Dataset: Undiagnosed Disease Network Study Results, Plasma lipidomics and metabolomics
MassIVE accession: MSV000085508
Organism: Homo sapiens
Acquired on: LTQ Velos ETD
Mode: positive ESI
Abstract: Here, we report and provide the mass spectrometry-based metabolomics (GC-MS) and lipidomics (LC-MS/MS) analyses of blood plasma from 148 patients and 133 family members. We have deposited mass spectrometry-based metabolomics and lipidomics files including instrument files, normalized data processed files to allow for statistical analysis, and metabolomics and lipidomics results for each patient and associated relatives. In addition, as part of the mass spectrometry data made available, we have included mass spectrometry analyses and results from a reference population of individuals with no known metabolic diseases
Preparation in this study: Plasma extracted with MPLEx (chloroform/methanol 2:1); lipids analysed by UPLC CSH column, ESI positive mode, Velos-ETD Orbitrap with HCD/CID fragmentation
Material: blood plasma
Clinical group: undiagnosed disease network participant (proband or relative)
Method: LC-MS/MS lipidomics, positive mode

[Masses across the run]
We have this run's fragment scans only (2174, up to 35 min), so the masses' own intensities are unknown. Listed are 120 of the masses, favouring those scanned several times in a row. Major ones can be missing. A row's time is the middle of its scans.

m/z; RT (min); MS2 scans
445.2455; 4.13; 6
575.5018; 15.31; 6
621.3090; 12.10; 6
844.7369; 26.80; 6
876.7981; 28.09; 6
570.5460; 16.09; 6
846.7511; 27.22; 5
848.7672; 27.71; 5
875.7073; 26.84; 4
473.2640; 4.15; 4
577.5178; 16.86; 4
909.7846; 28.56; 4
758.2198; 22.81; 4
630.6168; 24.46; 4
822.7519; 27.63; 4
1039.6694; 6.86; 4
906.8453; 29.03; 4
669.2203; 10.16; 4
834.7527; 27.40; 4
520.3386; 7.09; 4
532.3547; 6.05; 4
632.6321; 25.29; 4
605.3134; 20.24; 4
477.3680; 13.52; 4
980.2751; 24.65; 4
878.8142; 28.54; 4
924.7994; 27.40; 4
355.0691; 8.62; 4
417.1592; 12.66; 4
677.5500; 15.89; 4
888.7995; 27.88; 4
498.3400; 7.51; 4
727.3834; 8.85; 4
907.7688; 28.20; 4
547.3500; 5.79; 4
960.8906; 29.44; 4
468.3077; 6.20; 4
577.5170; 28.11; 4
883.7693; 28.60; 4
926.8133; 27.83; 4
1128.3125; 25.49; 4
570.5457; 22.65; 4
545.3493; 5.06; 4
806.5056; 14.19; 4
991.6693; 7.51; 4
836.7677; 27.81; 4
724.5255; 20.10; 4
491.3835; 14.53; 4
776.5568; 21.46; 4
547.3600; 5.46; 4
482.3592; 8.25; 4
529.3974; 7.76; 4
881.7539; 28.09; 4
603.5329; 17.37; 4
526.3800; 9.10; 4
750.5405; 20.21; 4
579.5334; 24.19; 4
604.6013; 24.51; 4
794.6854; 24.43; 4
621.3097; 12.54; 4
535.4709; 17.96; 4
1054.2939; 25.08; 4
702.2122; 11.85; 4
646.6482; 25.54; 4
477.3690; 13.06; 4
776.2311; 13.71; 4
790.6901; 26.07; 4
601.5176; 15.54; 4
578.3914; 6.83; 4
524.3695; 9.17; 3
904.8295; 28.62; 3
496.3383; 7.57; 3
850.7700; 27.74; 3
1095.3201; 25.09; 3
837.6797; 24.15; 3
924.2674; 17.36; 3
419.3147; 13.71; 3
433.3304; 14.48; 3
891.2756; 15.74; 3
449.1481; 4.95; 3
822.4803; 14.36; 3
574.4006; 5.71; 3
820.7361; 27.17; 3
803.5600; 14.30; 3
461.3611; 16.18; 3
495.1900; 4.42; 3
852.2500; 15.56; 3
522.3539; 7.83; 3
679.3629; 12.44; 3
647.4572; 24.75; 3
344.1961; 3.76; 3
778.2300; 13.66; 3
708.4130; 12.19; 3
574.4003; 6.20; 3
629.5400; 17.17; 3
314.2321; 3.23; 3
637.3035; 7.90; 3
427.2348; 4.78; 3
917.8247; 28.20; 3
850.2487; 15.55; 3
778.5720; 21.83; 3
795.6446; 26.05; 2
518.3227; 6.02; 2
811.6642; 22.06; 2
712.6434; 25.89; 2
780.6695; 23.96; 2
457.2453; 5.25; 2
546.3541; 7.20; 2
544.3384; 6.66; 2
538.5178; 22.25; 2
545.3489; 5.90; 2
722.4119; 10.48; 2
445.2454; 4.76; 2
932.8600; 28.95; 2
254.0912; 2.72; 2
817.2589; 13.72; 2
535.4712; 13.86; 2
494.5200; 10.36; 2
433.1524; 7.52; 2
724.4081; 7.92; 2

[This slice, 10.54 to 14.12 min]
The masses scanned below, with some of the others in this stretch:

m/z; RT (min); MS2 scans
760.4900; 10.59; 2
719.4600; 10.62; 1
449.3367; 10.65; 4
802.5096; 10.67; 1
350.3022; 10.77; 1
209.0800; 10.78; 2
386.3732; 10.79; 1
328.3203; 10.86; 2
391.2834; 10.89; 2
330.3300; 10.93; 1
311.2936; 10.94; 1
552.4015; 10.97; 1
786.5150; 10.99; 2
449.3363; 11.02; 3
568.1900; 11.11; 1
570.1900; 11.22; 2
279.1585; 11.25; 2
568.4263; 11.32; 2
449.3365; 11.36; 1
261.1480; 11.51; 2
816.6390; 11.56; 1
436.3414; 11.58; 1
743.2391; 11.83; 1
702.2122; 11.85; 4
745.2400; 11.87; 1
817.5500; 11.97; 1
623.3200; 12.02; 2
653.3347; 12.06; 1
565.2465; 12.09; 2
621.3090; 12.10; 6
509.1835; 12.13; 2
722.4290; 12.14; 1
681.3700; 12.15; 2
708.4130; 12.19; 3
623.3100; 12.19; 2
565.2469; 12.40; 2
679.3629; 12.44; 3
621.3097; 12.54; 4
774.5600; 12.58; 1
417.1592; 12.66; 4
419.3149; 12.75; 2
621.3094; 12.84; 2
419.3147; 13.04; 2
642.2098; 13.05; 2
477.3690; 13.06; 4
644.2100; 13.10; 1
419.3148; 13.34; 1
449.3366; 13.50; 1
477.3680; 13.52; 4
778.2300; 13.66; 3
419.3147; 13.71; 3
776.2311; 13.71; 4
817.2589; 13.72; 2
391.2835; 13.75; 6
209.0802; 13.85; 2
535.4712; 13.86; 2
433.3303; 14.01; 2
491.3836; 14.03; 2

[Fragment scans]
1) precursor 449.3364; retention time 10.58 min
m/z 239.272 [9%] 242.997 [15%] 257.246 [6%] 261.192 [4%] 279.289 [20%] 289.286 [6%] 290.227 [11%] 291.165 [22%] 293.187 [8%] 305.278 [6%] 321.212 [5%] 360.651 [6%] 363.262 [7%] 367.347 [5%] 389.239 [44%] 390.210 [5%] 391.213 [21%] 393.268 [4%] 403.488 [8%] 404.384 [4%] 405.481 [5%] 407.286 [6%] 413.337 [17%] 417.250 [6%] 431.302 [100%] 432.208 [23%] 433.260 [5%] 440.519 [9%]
Ion formula probably C26H45N2O4+. A better scan would help confirm this.

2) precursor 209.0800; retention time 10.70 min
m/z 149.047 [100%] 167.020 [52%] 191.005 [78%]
Ion formula probably C11H13O4+. A better scan would help confirm this. Much of the strong signal is not assigned to this ion.

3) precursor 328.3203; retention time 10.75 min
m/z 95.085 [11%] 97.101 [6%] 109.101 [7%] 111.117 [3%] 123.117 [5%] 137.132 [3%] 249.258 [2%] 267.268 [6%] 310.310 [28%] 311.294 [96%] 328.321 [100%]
Likely NAE 18:0, CCCCCCCCCCCCCCCCCC(=O)NCCO or a close isomer (C20H41NO2, [M+H]+). Likely class: Organonitrogen compounds.
Peak formulas, by exact mass: 95.085 C7H11+ | 97.101 C7H13+ | 109.101 C8H13+ | 123.117 C9H15+ | 267.268 C18H35O+ | 310.310 C20H40NO+ | 311.294 C20H39O2+ | 328.321 C20H42NO2+ precursor

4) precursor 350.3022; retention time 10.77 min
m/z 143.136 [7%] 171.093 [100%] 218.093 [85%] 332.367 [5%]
Comes out with scan 3, and the two masses fit one molecule, C20H41NO2, as [M+H]+ there and [M+Na]+ here. The ion is then C20H41NNaO2+.

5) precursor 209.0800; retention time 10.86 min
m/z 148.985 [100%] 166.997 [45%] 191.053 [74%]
Ion formula probably C11H13O4+. A better scan would help confirm this. Much of the strong signal is not assigned to this ion.

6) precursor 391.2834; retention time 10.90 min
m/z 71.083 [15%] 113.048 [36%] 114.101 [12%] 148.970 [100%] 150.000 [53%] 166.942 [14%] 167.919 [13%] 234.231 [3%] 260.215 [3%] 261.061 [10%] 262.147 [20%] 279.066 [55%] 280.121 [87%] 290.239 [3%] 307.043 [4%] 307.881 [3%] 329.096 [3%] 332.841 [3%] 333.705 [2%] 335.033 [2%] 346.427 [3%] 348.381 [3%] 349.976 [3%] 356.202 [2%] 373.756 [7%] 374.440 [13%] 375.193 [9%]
Ion formula C24H39O4+; adduct and structure open. A better scan would help confirm this. Much of the strong signal is not assigned to this ion.

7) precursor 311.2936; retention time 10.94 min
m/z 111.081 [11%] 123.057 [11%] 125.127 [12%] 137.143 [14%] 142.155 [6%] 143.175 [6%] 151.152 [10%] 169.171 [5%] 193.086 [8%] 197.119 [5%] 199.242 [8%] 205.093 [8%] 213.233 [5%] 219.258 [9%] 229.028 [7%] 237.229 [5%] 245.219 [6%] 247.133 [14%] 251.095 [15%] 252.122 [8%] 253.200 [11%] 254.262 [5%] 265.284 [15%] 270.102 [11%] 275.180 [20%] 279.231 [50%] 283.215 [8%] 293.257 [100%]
Ion formula probably C20H39O2+.

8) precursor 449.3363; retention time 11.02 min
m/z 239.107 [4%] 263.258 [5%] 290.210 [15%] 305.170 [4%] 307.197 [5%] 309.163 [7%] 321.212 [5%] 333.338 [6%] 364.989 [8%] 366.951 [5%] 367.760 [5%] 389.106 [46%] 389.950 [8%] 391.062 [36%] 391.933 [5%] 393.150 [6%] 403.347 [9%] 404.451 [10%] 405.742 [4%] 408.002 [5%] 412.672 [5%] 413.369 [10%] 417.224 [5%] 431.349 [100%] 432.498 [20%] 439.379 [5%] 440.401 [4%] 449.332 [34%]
Ion formula probably C26H45N2O4+. A better scan would help confirm this. Much of the strong signal is not assigned to this ion.

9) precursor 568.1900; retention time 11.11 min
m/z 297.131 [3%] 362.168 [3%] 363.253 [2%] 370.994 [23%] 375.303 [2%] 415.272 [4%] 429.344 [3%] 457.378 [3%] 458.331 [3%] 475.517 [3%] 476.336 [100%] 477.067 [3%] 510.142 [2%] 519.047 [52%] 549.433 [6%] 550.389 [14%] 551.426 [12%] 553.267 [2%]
Likely siloxane background ion. A better scan would help confirm this.

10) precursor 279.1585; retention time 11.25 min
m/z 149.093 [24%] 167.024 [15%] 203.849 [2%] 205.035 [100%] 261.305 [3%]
Ion formula C16H23O4+; adduct and structure open. A better scan would help confirm this. Much of the strong signal is not assigned to this ion.

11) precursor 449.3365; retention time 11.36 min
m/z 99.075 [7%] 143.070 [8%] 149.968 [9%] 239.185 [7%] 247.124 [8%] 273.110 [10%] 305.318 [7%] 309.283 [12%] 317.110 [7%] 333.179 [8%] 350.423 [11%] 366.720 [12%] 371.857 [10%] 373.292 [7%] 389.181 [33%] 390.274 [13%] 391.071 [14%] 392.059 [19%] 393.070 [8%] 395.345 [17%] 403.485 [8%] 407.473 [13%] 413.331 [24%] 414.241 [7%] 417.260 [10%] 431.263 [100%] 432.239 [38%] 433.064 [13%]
Ion formula probably C26H45N2O4+. A better scan would help confirm this. Much of the strong signal is not assigned to this ion.

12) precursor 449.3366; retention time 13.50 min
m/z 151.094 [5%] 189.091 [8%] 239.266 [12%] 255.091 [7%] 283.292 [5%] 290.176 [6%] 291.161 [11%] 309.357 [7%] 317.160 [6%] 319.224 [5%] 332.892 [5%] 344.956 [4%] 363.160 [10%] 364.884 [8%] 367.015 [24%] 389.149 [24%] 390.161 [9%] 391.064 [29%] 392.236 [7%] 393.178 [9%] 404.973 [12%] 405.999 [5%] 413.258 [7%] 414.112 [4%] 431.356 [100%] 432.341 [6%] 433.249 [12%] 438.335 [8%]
Ion formula probably C26H45N2O4+. A better scan would help confirm this. Much of the strong signal is not assigned to this ion.

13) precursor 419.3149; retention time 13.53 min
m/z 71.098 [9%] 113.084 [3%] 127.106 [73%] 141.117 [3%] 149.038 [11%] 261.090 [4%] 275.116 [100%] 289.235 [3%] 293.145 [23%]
Ion formula probably C26H43O4+. A better scan would help confirm this. Much of the strong signal is not assigned to this ion.

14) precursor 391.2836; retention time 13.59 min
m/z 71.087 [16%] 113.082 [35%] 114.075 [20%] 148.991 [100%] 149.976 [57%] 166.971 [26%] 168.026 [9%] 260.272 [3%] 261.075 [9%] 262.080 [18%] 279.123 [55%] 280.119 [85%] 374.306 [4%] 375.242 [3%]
Ion formula probably C24H39O4+. A better scan would help confirm this. Much of the strong signal is not assigned to this ion.

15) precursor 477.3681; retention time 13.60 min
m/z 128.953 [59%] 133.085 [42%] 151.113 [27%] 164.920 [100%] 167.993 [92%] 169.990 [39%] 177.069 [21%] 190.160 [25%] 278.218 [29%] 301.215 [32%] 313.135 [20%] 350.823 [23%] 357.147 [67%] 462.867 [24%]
Ion formula probably C28H49N2O4+. A better scan would help confirm this.

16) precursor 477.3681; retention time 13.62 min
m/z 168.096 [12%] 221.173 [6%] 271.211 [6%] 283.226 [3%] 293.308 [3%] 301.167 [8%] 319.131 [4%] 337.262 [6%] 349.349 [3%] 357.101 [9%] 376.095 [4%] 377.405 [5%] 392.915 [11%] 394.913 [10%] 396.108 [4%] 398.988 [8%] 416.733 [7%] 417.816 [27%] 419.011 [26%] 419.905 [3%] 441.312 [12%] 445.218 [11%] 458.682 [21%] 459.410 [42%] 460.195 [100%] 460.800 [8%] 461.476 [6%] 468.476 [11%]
Ion formula probably C28H49N2O4+. A better scan would help confirm this. Much of the strong signal is not assigned to this ion.

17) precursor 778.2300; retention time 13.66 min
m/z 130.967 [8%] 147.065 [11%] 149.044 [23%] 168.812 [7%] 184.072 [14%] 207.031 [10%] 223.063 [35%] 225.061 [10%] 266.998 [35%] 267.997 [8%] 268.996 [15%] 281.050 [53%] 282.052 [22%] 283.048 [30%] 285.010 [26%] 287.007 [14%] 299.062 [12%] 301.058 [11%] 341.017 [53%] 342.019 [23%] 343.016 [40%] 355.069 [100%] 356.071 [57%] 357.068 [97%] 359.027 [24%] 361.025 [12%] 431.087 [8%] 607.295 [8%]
By mass alone: 149.044 C5H9O5+, 147.065 C6H11O4+. No confident formula. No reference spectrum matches.

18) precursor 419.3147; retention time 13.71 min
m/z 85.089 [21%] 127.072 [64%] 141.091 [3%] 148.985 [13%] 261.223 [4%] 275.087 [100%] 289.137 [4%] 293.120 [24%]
Ion formula C26H43O4+; adduct and structure open. A better scan would help confirm this. Much of the strong signal is not assigned to this ion.

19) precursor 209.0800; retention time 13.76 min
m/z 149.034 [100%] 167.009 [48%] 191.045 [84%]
Ion formula probably C11H13O4+. A better scan would help confirm this. Much of the strong signal is not assigned to this ion.

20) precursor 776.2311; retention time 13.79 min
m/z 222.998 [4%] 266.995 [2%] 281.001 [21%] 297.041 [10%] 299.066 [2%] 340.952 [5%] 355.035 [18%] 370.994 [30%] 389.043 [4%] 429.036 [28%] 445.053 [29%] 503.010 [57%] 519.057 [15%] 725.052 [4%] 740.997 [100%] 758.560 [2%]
Likely siloxane background ion. A better scan would help confirm this.

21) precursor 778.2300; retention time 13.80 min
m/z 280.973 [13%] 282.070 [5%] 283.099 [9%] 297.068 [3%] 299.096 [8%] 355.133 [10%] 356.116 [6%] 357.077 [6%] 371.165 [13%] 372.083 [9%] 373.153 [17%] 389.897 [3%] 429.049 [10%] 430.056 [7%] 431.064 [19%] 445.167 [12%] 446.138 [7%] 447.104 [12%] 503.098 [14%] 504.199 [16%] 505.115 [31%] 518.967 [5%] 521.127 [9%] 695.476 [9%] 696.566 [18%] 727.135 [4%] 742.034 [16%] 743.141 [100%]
Likely siloxane background ion. A better scan would help confirm this.

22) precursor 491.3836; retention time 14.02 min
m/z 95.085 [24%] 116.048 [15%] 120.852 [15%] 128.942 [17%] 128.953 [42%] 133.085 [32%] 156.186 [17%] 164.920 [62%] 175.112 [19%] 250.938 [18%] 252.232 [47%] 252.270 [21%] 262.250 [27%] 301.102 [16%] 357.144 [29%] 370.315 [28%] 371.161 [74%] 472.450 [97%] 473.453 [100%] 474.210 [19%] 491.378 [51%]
By mass alone: 133.085 C6H13O3+, 95.085 C7H11+. Often a marker: 133.085 (polyethylene glycol unit); isomers are possible. No confident formula. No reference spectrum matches.

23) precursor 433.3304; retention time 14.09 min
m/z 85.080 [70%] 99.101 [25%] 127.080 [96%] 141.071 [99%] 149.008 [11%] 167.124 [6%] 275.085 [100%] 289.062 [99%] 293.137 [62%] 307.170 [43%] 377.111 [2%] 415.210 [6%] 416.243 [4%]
Ion formula probably C27H45O4+. A better scan would help confirm this. Much of the strong signal is not assigned to this ion.

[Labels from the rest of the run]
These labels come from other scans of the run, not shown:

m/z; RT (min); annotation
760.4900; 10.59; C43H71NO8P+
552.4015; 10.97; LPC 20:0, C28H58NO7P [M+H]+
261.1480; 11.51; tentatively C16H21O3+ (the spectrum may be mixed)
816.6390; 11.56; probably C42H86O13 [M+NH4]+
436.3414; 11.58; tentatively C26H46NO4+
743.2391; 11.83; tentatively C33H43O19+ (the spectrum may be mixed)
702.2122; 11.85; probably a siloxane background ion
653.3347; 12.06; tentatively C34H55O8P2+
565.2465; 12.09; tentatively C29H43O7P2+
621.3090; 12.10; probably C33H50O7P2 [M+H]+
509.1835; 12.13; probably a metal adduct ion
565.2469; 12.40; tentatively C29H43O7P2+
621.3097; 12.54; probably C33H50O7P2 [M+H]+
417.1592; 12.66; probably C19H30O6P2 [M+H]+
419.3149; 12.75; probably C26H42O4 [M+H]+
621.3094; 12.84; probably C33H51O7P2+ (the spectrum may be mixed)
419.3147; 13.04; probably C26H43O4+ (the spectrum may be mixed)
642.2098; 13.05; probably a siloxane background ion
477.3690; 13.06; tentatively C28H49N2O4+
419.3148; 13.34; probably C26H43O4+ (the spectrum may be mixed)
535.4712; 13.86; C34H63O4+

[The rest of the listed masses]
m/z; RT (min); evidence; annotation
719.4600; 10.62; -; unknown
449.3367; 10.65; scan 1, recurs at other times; tentatively C26H45N2O4+ (perhaps background, or a peak's tail)
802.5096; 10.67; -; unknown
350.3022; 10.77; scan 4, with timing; probably [M+Na]+ of the molecule that gives 328.3203 (likely NAE 18:0 or an isomer)
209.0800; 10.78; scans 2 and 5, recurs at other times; tentatively C11H13O4+ (the spectrum may be mixed) (perhaps background, or a peak's tail)
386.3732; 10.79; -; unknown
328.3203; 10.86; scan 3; likely NAE 18:0 or an isomer, C20H41NO2 [M+H]+
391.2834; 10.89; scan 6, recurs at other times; probably C24H39O4+ (the spectrum may be mixed) (perhaps background, or a peak's tail)
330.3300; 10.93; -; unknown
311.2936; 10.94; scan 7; tentatively C20H39O2+
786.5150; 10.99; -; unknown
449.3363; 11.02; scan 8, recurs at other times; tentatively C26H45N2O4+ (the spectrum may be mixed) (perhaps background, or a peak's tail)
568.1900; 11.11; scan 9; probably a siloxane background ion
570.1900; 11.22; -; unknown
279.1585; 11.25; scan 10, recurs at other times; probably C16H23O4+ (the spectrum may be mixed) (perhaps background, or a peak's tail)
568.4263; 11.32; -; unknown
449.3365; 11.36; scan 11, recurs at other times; tentatively C26H45N2O4+ (the spectrum may be mixed) (perhaps background, or a peak's tail)
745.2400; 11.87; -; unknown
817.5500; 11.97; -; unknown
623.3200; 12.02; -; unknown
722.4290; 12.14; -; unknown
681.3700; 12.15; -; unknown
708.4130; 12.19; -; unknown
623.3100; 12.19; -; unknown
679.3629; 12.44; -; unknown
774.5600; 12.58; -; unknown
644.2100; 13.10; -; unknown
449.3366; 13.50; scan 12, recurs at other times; tentatively C26H45N2O4+ (the spectrum may be mixed) (perhaps background, or a peak's tail)
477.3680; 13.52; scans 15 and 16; tentatively C28H49N2O4+
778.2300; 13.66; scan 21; probably a siloxane background ion
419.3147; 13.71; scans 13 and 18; tentatively C26H43O4+ (the spectrum may be mixed)
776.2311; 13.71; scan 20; probably a siloxane background ion
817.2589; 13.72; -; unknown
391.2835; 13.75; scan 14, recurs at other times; tentatively C24H39O4+ (the spectrum may be mixed) (perhaps background, or a peak's tail)
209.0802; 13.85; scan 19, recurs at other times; tentatively C11H13O4+ (the spectrum may be mixed) (perhaps background, or a peak's tail)
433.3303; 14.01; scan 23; tentatively C27H45O4+ (the spectrum may be mixed)
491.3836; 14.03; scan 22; unknown

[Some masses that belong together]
- At 10.86 min, 2 masses probably come from one molecule, likely NAE 18:0 or an isomer (C20H41NO2): 328.3203 [M+H]+ and 350.3022 [M+Na]+.